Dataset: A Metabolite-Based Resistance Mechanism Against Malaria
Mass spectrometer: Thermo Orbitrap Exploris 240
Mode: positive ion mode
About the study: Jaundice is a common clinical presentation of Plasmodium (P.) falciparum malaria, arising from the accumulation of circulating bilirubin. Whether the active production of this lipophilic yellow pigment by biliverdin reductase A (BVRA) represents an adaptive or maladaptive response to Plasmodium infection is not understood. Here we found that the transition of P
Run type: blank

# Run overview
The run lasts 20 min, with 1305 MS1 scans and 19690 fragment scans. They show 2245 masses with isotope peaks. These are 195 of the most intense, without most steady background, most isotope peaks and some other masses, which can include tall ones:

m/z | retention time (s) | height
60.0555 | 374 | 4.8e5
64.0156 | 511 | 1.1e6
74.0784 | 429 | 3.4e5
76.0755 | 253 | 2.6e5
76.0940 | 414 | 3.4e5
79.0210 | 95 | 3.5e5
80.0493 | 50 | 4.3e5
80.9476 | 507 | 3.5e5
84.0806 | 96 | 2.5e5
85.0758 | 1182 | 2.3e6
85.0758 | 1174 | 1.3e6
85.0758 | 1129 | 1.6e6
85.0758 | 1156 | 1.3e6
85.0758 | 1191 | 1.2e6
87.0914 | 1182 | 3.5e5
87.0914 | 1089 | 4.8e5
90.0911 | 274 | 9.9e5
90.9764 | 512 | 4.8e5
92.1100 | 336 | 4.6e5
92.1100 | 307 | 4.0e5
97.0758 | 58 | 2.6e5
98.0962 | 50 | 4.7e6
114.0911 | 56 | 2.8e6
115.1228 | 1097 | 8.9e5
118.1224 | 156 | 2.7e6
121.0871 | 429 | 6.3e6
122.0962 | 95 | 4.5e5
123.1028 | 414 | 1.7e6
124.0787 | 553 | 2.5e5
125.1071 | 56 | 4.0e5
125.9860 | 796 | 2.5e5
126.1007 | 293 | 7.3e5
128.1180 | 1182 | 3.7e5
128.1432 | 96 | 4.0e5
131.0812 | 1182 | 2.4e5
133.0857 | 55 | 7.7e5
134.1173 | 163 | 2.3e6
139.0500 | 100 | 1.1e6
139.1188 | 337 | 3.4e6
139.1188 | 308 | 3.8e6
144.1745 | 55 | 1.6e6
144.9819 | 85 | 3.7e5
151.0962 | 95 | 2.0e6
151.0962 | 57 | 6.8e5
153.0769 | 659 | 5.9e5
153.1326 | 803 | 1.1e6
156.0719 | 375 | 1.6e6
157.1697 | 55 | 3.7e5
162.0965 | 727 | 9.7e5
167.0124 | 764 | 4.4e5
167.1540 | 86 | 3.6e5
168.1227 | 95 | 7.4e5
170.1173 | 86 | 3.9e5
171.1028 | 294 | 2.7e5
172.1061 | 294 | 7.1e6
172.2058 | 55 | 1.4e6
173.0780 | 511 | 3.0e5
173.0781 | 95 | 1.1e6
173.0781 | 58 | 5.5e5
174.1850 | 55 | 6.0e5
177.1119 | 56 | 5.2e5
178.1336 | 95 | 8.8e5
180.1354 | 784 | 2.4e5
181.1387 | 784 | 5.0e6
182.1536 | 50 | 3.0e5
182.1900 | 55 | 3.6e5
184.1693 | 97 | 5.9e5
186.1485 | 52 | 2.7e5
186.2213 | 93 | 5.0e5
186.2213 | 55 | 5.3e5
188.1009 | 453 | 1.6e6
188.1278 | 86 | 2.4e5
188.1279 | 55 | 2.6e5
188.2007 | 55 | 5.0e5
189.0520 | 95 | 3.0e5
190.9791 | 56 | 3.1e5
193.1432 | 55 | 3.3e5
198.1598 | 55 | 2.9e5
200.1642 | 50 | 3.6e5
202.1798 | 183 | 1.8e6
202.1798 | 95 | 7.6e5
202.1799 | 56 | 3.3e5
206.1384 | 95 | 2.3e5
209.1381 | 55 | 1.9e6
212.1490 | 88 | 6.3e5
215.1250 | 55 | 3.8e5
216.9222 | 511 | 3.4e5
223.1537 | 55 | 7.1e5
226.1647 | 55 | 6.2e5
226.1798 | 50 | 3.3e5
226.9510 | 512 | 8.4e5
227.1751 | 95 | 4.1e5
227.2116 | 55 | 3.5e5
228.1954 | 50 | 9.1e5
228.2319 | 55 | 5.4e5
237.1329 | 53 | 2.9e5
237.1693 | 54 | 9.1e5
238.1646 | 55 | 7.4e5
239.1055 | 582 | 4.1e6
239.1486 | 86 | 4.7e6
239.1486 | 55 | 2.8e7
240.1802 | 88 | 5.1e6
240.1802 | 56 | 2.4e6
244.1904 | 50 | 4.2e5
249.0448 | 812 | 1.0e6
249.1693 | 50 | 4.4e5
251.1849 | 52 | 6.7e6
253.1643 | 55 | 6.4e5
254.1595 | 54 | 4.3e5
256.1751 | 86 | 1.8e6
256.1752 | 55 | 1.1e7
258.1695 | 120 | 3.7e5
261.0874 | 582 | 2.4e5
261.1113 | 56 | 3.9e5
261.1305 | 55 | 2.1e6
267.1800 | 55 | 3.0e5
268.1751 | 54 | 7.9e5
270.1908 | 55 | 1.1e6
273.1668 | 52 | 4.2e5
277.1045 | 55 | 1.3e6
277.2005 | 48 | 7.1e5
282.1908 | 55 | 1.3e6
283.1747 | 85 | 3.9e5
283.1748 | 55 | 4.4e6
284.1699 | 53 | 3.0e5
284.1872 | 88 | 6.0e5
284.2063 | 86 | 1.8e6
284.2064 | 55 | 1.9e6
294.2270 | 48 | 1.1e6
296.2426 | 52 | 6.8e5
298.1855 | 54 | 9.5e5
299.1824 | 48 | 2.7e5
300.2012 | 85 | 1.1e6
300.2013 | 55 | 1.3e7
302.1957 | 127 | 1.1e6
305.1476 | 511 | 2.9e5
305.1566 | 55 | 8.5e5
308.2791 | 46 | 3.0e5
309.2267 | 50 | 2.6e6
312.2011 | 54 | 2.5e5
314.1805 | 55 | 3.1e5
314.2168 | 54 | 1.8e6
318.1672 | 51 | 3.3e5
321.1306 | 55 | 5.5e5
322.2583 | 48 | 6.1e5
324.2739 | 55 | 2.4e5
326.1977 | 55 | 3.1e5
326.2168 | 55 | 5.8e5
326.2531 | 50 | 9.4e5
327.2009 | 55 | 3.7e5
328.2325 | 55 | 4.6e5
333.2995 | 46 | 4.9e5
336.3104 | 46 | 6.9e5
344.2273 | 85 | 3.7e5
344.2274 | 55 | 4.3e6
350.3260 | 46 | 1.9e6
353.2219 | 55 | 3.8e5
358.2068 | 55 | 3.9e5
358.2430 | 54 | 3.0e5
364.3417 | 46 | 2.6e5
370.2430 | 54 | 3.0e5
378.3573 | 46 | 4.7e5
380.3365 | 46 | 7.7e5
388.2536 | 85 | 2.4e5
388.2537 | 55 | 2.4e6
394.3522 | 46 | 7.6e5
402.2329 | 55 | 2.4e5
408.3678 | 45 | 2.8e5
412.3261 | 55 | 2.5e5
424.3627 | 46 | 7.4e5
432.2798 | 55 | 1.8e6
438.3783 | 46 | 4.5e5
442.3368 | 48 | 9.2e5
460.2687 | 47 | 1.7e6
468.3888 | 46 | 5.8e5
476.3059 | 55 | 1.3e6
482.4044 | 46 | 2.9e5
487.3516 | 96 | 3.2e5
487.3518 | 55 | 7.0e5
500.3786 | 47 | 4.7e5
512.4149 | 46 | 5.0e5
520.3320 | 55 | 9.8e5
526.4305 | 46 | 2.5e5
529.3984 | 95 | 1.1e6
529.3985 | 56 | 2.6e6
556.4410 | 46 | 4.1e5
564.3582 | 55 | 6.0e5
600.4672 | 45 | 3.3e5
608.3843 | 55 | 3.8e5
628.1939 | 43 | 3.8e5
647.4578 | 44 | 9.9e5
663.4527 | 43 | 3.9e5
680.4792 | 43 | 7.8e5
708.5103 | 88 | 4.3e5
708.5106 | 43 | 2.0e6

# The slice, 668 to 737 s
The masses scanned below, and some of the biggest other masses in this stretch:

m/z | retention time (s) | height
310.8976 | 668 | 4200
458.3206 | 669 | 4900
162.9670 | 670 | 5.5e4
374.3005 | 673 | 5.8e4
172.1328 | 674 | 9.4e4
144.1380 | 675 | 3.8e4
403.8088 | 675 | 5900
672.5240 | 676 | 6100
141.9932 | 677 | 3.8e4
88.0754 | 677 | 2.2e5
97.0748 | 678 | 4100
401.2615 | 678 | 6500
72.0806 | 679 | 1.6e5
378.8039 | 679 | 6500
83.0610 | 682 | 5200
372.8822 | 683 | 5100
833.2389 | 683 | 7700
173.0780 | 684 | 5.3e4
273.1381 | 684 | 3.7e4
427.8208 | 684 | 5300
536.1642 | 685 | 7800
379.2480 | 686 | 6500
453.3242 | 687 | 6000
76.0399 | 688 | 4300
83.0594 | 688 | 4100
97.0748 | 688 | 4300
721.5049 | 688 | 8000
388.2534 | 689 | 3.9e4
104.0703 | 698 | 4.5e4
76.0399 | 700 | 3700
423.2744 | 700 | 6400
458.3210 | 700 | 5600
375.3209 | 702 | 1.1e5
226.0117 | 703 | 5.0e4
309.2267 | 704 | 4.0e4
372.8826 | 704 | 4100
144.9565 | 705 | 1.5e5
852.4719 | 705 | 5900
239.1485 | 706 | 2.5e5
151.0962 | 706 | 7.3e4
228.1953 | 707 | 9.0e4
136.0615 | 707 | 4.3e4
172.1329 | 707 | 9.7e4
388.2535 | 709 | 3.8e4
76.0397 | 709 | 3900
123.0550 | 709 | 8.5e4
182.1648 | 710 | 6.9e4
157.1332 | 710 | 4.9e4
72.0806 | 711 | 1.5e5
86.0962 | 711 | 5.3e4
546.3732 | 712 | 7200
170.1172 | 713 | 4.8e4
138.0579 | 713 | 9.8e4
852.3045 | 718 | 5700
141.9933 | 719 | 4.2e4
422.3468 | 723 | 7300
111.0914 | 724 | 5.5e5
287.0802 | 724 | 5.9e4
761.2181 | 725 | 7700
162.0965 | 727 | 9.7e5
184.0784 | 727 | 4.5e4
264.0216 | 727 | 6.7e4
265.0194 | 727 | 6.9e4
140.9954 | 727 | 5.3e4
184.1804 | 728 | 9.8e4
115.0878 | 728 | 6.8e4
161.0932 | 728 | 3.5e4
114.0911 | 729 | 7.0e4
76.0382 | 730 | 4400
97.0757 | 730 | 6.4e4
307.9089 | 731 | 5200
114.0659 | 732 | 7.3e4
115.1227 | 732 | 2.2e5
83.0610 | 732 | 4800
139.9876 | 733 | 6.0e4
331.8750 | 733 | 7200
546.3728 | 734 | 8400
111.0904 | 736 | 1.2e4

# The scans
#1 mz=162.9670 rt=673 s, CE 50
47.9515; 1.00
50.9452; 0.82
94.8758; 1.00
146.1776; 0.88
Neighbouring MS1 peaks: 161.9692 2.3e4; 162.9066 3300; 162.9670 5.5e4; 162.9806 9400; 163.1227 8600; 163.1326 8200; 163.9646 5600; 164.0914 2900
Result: Reads as inorganic or metal-containing ion. (p = 0.65)

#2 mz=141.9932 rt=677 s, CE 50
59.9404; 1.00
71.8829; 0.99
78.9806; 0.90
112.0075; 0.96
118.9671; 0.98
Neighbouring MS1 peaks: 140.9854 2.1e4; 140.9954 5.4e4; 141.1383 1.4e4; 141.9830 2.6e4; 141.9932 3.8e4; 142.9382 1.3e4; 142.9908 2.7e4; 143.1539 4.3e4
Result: Reads as inorganic or metal-containing ion. (p = 0.65) The spectrum may be mixed.

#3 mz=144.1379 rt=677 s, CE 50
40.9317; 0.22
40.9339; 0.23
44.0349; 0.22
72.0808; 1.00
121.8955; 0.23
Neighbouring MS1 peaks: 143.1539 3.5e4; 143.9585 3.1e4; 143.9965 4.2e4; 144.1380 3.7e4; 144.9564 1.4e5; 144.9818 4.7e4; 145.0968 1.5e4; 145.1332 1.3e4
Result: Ion formula C8H18NO+; adduct and structure open. (p = 0.99).
Peak formulas, by exact mass:
- 72.0808 C4H10N+ loss of C4H8O

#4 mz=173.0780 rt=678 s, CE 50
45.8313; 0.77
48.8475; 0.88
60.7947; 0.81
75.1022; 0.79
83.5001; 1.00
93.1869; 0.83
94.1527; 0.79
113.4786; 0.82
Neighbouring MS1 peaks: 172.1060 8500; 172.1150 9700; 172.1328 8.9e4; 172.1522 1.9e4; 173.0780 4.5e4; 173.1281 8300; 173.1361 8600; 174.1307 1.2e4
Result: Ion formula C6H14NaO4+; adduct and structure open. Another ion of the same compound would help confirm this. Some main peaks are unassigned, so the spectrum may be mixed.

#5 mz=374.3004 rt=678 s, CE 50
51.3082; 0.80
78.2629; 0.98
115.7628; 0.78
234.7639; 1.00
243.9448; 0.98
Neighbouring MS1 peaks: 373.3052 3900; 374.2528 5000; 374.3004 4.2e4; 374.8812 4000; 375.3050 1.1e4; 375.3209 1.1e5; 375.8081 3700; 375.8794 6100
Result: Tentative composition C19H40N3O4+. A better scan would help confirm this. Some main peaks are unassigned, so the spectrum may be mixed.

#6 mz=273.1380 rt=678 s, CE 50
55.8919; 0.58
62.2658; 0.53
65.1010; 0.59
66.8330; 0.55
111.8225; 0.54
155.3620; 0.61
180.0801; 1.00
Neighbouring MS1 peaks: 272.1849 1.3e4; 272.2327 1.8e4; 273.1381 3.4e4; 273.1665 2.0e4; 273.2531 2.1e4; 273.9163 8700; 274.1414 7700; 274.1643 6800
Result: Ion formula C19H17N2+; adduct and structure open. A better scan would help confirm this. Some main peaks are unassigned, so the spectrum may be mixed. The spectrum may be mixed.

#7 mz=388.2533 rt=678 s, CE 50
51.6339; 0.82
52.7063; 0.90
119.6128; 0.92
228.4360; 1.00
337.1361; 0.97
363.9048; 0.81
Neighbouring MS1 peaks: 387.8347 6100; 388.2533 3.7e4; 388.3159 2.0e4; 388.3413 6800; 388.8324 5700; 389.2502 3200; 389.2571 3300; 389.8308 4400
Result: Tentative composition C16H38NO9+. A better scan would help confirm this. Some main peaks are unassigned, so the spectrum may be mixed. The spectrum may be mixed.

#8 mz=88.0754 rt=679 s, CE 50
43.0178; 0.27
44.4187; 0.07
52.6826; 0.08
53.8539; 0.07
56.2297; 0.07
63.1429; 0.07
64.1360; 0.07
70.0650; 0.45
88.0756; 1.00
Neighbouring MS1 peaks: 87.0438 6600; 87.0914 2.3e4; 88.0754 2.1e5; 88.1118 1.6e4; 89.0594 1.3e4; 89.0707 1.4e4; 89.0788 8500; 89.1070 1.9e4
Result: C4H10NO+; most likely C4H9NO as [M+H]+. No structure assigned. (p = 0.88).
Peak formulas, by exact mass:
- 43.0178 C2H3O+ loss of C2H7N
- 70.0650 C4H8N+ loss of H2O
- 88.0756 C4H10NO+ (precursor)
Candidates for C4H9NO [M+H]+, with the chance of each:
- Dimethylacetamide, CC(=O)N(C)C: 0.24
- 3-aminobutan-2-one, CC(=O)C(C)N: 0.07
- pyrrolidin-3-ol, OC1CCNC1: 0.04
- 2-(1-Aziridinyl)ethanol, OCCN1CC1: 0.03
- something else: 0.62

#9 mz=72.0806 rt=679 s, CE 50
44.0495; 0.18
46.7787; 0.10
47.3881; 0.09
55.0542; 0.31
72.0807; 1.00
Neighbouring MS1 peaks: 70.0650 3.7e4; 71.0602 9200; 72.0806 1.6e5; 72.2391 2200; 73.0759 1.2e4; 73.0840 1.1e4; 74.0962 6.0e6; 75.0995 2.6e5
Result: C4H10N+; most likely C4H9N as [M+H]+. No structure assigned. (p = 0.88).
Peak formulas, by exact mass:
- 44.0495 C2H6N+ loss of C2H4
- 55.0542 C4H7+ loss of NH3
- 72.0807 C4H10N+ (precursor)
Candidates for C4H9N [M+H]+, with the chance of each:
- Pyrrolidine, C1CCNC1: 0.18
- butan-1-imine, CCCC=N: 0.03
- something else: 0.79

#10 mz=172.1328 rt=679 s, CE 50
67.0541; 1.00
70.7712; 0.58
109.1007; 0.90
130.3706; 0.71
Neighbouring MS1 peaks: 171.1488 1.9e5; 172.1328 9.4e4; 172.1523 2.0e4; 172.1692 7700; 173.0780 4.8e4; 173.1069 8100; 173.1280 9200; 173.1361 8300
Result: Ion formula C9H18NO2+; adduct and structure open. (p = 1.00).
Peak formulas, by exact mass:
- 67.0541 C5H7+ loss of C4H11NO2
- 109.1007 C8H13+ loss of CH5NO2

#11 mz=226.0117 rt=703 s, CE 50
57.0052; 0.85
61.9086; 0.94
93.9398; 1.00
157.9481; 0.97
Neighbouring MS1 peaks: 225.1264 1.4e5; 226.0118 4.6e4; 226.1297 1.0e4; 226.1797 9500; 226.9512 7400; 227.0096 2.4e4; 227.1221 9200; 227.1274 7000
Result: Reads as inorganic or metal-containing ion. (p = 0.65)

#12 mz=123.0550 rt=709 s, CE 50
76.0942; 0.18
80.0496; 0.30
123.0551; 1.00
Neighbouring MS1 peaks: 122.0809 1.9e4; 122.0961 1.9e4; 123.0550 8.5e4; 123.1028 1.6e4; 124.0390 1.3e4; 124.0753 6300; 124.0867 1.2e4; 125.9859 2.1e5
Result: C6H7N2O+; most likely C6H6N2O as [M+H]+. No structure assigned. A better scan would help confirm this. (p = 0.84).
Peak formulas, by exact mass:
- 80.0496 C5H6N+ loss of HNCO
- 123.0551 C6H7N2O+ (precursor)
Candidates for C6H6N2O [M+H]+, with the chance of each:
- Nicotinamide, NC(=O)c1cccnc1: 0.45
- Isonicotinamide, NC(=O)c1ccncc1: 0.10
- something else: 0.45

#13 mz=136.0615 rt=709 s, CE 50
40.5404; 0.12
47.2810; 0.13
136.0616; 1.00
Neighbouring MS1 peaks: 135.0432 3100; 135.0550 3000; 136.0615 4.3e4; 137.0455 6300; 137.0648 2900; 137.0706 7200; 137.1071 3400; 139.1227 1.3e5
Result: Ion formula C5H6N5+; adduct and structure open. A better scan would help confirm this.

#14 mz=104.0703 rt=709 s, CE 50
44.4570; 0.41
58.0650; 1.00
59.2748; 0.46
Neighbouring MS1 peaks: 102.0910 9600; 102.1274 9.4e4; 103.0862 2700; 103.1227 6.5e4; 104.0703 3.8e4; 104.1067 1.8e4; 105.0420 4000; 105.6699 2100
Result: Ion formula C4H10NO2+; adduct and structure open. A better scan would help confirm this. (p = 0.98).
Peak formulas, by exact mass:
- 58.0650 C3H8N+ loss of CH2O2

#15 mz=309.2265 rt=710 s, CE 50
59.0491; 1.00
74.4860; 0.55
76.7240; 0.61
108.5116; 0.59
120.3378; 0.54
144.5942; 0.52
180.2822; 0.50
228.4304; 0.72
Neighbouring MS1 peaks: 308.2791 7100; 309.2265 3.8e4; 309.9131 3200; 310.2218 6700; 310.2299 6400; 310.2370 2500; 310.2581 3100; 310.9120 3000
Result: Tentative composition C15H33O6+. A better scan would help confirm this. Some main peaks are unassigned, so the spectrum may be mixed.

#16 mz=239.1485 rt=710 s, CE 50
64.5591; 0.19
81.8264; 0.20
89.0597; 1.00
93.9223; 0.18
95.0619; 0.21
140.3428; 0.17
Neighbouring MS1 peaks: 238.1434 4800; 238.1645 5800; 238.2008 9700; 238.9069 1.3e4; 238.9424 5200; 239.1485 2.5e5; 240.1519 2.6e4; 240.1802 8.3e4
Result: Ion formula C10H23O6+; adduct and structure open. (p = 0.93).
Peak formulas, by exact mass:
- 89.0597 C4H9O2+ loss of C6H14O4
Candidates for C10H22O6 [M+H]+, with the chance of each:
- pentaethylene glycol, OCCOCCOCCOCCOCCO: 0.31
- something else: 0.69

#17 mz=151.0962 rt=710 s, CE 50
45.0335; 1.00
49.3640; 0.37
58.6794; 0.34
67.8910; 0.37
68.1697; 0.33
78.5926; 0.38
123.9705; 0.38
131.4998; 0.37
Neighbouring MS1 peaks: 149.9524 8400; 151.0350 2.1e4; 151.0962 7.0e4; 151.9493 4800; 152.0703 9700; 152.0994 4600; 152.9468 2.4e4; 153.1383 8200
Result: Ion formula C6H15O4+; adduct and structure open. Some main peaks are unassigned, so the spectrum may be mixed.

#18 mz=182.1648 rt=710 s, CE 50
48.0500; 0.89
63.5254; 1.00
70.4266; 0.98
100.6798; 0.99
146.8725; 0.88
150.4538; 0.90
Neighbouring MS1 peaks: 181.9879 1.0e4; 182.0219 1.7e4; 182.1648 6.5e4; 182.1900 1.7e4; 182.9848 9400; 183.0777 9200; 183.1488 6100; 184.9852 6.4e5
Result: Tentative composition C10H20N3+. A better scan would help confirm this. Some main peaks are unassigned, so the spectrum may be mixed.

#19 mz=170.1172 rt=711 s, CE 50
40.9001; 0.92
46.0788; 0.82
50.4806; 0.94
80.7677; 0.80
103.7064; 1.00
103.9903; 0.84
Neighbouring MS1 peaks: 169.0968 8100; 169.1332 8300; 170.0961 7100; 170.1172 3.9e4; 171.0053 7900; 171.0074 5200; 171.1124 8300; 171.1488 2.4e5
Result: Tentative composition C9H16NO2+. A better scan would help confirm this. Some main peaks are unassigned, so the spectrum may be mixed.

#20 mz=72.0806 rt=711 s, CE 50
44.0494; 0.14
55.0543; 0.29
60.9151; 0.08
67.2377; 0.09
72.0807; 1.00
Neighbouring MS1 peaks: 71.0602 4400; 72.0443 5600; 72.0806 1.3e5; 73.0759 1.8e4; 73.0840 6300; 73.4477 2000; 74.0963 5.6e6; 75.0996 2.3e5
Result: C4H10N+; most likely C4H9N as [M+H]+. No structure assigned. (p = 0.75).
Peak formulas, by exact mass:
- 44.0494 C2H6N+ loss of C2H4
- 55.0543 C4H7+ loss of NH3
- 72.0807 C4H10N+ (precursor)
Candidates for C4H9N [M+H]+, with the chance of each:
- Pyrrolidine, C1CCNC1: 0.13
- something else: 0.87

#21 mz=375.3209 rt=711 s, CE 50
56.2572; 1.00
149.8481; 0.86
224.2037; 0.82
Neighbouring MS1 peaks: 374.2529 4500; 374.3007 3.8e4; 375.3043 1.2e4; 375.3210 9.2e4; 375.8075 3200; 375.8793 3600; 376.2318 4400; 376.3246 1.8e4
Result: Tentative composition C20H43N2O4+. A better scan would help confirm this. Some main peaks are unassigned, so the spectrum may be mixed.

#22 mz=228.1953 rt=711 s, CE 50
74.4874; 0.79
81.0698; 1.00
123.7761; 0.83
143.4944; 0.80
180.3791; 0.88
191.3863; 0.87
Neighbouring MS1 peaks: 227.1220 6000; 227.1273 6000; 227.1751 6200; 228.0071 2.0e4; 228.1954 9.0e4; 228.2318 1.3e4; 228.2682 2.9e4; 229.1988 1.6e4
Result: Ion formula C13H26NO2+; adduct and structure open. A better scan would help confirm this. Some main peaks are unassigned, so the spectrum may be mixed.

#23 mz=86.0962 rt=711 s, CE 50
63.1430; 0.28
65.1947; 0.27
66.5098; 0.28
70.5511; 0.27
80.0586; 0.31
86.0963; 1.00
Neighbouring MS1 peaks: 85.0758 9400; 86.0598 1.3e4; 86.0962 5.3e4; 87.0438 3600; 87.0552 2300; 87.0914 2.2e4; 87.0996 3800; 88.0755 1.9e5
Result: Ion formula C5H12N+; adduct and structure open. A better scan would help confirm this. Some main peaks are unassigned, so the spectrum may be mixed.

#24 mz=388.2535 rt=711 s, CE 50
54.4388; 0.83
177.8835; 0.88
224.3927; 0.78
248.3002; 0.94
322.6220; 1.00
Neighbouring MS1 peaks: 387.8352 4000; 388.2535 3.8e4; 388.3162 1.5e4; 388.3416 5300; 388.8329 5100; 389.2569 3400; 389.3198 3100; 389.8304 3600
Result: Tentative composition C16H38NO9+. A better scan would help confirm this. Some main peaks are unassigned, so the spectrum may be mixed.

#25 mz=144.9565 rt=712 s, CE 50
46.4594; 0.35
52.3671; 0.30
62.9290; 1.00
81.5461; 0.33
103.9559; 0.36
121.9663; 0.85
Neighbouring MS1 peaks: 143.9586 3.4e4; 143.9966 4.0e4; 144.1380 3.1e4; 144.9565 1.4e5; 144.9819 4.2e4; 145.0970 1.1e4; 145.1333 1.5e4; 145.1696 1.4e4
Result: Reads as inorganic or metal-containing ion. (p = 0.80)

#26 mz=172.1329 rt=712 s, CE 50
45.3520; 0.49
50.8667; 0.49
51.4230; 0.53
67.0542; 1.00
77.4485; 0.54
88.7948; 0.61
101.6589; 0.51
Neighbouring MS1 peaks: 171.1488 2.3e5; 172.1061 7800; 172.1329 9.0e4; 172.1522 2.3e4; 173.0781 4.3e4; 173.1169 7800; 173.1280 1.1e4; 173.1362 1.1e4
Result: Ion formula C9H18NO2+; adduct and structure open. A better scan would help confirm this. Some main peaks are unassigned, so the spectrum may be mixed.

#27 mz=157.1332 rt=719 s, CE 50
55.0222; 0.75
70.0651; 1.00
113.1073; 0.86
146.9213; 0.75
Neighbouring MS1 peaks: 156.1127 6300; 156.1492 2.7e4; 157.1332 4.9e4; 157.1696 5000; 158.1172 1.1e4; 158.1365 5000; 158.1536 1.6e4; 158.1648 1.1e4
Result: Ion formula C8H17N2O+; adduct and structure open. (p = 0.97).
Peak formulas, by exact mass:
- 70.0651 C4H8N+ loss of C4H9NO
- 113.1073 C6H13N2+ loss of C2H4O

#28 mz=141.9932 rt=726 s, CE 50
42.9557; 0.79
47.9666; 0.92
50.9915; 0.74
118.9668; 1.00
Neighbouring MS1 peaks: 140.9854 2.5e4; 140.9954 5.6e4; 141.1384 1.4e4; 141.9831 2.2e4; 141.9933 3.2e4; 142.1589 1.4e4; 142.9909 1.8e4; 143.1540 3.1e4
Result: Reads as inorganic or metal-containing ion. (p = 0.65) The spectrum may be mixed.

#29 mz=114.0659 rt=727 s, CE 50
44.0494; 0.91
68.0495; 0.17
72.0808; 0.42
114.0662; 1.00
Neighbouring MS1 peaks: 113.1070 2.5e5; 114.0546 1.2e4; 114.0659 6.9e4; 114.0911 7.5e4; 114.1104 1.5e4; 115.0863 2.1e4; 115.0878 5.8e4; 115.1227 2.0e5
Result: C4H8N3O+; most likely C4H7N3O as [M+H]+. No structure assigned. (p = 0.86) The spectrum may be mixed.
Peak formulas, by exact mass:
- 44.0494 C2H6N+ loss of C2H2N2O
- 114.0662 C4H8N3O+ (precursor)
Candidates for C4H7N3O [M+H]+, with the chance of each:
- Creatinine, CN1CC(=O)NC1=N: 0.26
- something else: 0.74

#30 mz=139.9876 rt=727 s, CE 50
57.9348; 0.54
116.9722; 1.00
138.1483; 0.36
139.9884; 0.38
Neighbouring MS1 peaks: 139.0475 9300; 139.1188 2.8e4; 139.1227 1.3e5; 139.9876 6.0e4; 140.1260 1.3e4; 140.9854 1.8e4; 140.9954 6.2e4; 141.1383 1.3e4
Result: Reads as inorganic or metal-containing ion. A better scan would help confirm this. (p = 0.78)

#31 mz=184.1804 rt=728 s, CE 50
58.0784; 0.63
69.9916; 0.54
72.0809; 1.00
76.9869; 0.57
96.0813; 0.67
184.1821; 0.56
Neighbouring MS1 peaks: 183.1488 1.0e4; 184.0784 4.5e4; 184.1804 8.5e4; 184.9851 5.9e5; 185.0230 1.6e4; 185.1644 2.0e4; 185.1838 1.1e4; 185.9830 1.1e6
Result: Tentative composition C10H22N3+. (p = 0.59).
Peak formulas, by exact mass:
- 72.0809 C4H10N+ loss of C6H12N2
- 96.0813 C6H10N+ loss of C4H12N2
- 184.1821 C10H22N3+ (precursor)

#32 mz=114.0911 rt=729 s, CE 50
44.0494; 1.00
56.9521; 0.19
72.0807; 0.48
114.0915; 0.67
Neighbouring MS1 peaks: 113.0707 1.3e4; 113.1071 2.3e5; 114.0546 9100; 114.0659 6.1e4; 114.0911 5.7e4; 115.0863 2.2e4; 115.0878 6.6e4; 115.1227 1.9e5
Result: C6H12NO+; most likely C6H11NO as [M+H]+. No structure assigned. (p = 0.73) The spectrum may be mixed.
Peak formulas, by exact mass:
- 44.0494 C2H6N+ loss of C4H6O
- 72.0807 C4H10N+ loss of C2H2O
- 114.0915 C6H12NO+ (precursor)
Candidates for C6H11NO [M+H]+, with the chance of each:
- 1-(2,3-dimethylaziridin-1-yl)ethanone, CC(=O)N1C(C)C1C: 0.09
- 1-(2,2-dimethylaziridin-1-yl)ethanone, CC(=O)N1CC1(C)C: 0.05
- N-acetylpyrrolidine, CC(=O)N1CCCC1: 0.04
- something else: 0.82

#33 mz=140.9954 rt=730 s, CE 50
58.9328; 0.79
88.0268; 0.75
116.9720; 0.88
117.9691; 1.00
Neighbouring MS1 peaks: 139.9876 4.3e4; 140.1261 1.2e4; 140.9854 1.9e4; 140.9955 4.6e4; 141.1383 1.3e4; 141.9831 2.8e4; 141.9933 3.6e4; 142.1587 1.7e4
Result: Reads as inorganic or metal-containing ion. (p = 0.80) The spectrum may be mixed.

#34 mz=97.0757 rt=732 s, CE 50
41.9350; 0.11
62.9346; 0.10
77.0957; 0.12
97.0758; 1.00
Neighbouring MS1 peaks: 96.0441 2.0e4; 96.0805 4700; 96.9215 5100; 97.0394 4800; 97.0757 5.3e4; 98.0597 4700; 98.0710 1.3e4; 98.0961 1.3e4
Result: Tentative composition C5H9N2+. Possibly formed in the source.

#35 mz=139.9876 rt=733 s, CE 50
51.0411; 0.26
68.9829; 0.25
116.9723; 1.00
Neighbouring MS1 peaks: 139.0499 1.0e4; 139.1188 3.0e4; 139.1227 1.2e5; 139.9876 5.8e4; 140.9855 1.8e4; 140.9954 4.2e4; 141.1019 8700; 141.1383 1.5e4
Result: Reads as inorganic or metal-containing ion. A better scan would help confirm this. (p = 0.78)

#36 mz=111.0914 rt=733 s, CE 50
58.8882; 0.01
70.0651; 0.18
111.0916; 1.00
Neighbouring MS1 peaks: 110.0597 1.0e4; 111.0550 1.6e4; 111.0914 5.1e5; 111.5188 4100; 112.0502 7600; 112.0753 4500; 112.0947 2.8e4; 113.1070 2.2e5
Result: Ion formula C6H11N2+; adduct and structure open. A better scan would help confirm this. (p = 0.97).
Peak formulas, by exact mass:
- 70.0651 C4H8N+ loss of C2H3N
- 111.0916 C6H11N2+ (precursor)

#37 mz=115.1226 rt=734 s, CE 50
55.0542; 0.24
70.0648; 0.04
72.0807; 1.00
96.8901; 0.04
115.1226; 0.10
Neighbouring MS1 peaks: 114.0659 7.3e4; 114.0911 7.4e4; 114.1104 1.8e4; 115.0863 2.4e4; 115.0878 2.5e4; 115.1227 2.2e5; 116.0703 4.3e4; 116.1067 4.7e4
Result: C6H15N2+; most likely C6H14N2 as [M+H]+. No structure assigned. (p = 0.74).
Peak formulas, by exact mass:
- 55.0542 C4H7+ loss of C2H8N2
- 70.0648 C4H8N+ loss of C2H7N
- 72.0807 C4H10N+ loss of C2H5N
- 115.1226 C6H15N2+ (precursor)
Candidates for C6H14N2 [M+H]+, with the chance of each:
- 2,4,5-trimethylimidazolidine, CC1NC(C)C(C)N1: 0.05
- 2-methyl-1,3-diazepane, CC1NCCCCN1: 0.04
- N'-ethenylbutane-1,4-diamine, C=CNCCCCN: 0.04
- 2-(aziridin-1-yl)-2-methylpropan-1-amine, CC(C)(CN)N1CC1: 0.03
- something else: 0.84

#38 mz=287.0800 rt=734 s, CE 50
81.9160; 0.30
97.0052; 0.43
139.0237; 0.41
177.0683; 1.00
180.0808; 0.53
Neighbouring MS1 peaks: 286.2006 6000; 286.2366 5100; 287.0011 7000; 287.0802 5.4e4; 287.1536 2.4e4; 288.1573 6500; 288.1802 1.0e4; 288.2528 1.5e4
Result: C9H21O6P2+; most likely C9H20O6P2 as [M+H]+. No structure assigned. A better scan would help confirm this. (p = 0.77).
Peak formulas, by exact mass:
- 97.0052 CH6O3P+ loss of C8H15O3P
- 177.0683 C7H14O3P+ loss of C2H7O3P
Candidates for C9H20O6P2 [M+H]+, with the chance of each:
- CCC1(COP(C)(=O)OC)COP(C)(=O)OC1: 0.38
- something else: 0.62

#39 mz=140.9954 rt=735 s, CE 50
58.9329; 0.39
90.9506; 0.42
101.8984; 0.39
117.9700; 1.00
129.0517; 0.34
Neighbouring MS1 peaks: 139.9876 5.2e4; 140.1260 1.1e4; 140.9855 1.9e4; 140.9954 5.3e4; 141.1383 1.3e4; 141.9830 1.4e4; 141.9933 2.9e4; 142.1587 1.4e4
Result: Reads as inorganic or metal-containing ion. (p = 0.65)

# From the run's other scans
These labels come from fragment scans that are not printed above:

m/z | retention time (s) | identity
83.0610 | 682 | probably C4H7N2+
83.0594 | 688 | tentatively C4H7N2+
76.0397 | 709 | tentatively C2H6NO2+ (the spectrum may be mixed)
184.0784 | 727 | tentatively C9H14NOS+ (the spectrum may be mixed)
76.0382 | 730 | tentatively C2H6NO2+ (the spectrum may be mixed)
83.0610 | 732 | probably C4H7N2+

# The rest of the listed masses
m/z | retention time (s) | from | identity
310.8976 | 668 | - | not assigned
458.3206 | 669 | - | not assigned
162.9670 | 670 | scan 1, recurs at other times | probably an inorganic or metal-containing ion (perhaps background, or a peak's tail)
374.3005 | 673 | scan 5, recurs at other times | tentatively C19H40N3O4+ (the spectrum may be mixed) (perhaps background, or a peak's tail)
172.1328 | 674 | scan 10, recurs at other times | C9H18NO2+ (perhaps background, or a peak's tail)
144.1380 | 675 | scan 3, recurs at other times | C8H18NO+ (perhaps background, or a peak's tail)
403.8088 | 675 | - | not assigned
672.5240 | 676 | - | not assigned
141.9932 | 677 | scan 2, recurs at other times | probably an inorganic or metal-containing ion (perhaps background, or a peak's tail)
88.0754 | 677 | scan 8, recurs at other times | probably C4H9NO [M+H]+ (perhaps background, or a peak's tail)
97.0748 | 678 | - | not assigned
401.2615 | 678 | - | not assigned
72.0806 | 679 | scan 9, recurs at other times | probably C4H9N [M+H]+ (perhaps background, or a peak's tail)
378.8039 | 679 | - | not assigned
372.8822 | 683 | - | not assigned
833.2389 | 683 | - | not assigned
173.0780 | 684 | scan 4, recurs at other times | probably C6H14NaO4+ (the spectrum may be mixed) (perhaps background, or a peak's tail)
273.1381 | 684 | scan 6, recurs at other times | probably C19H17N2+ (the spectrum may be mixed) (perhaps background, or a peak's tail)
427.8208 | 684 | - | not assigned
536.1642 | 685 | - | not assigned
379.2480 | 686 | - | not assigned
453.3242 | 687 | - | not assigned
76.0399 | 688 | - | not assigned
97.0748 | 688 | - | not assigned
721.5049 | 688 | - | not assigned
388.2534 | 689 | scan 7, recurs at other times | tentatively C16H38NO9+ (the spectrum may be mixed) (perhaps background, or a peak's tail)
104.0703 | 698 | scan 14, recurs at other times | probably C4H10NO2+ (perhaps background, or a peak's tail)
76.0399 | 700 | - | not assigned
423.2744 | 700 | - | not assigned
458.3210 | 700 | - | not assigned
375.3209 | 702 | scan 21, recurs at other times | tentatively C20H43N2O4+ (the spectrum may be mixed) (perhaps background, or a peak's tail)
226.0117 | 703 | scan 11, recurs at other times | probably an inorganic or metal-containing ion (perhaps background, or a peak's tail)
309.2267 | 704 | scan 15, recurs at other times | tentatively C15H33O6+ (the spectrum may be mixed) (perhaps background, or a peak's tail)
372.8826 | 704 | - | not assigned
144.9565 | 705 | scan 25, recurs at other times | probably an inorganic or metal-containing ion (perhaps background, or a peak's tail)
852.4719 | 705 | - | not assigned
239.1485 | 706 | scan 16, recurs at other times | C10H23O6+ (perhaps background, or a peak's tail)
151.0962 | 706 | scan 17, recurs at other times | probably C6H15O4+ (the spectrum may be mixed) (perhaps background, or a peak's tail)
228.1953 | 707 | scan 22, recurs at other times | probably C13H26NO2+ (the spectrum may be mixed) (perhaps background, or a peak's tail)
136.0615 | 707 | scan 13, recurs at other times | probably C5H6N5+ (perhaps background, or a peak's tail)
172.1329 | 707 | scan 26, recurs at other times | probably C9H18NO2+ (the spectrum may be mixed) (perhaps background, or a peak's tail)
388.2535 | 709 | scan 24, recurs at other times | tentatively C16H38NO9+ (the spectrum may be mixed) (perhaps background, or a peak's tail)
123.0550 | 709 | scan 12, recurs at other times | probably C6H6N2O [M+H]+ (perhaps background, or a peak's tail)
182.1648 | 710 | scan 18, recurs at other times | tentatively C10H20N3+ (the spectrum may be mixed) (perhaps background, or a peak's tail)
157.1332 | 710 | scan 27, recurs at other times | C8H17N2O+ (perhaps background, or a peak's tail)
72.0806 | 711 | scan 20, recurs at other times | probably C4H9N [M+H]+ (perhaps background, or a peak's tail)
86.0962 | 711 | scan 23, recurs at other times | probably C5H12N+ (the spectrum may be mixed) (perhaps background, or a peak's tail)
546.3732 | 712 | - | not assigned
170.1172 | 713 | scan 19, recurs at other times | tentatively C9H16NO2+ (the spectrum may be mixed) (perhaps background, or a peak's tail)
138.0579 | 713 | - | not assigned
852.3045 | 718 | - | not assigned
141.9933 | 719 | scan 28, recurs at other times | probably an inorganic or metal-containing ion (perhaps background, or a peak's tail)
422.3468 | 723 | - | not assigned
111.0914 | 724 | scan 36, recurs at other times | probably C6H11N2+ (perhaps background, or a peak's tail)
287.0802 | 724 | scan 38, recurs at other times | probably C9H20O6P2 [M+H]+ (perhaps background, or a peak's tail)
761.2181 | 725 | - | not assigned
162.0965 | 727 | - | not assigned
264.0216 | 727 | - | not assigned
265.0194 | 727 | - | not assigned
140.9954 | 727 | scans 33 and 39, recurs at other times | probably an inorganic or metal-containing ion (perhaps background, or a peak's tail)
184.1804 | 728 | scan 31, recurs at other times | tentatively C10H22N3+ (perhaps background, or a peak's tail)
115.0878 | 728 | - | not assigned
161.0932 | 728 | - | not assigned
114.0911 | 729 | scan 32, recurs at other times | probably C6H11NO [M+H]+ (the spectrum may be mixed) (perhaps background, or a peak's tail)
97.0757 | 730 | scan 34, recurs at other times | tentatively C5H9N2+ (perhaps background, or a peak's tail)
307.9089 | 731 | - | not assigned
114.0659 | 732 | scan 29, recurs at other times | probably C4H7N3O [M+H]+ (the spectrum may be mixed) (perhaps background, or a peak's tail)
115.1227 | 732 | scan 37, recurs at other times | probably C6H14N2 [M+H]+ (perhaps background, or a peak's tail)
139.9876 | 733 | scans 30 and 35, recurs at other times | probably an inorganic or metal-containing ion (perhaps background, or a peak's tail)
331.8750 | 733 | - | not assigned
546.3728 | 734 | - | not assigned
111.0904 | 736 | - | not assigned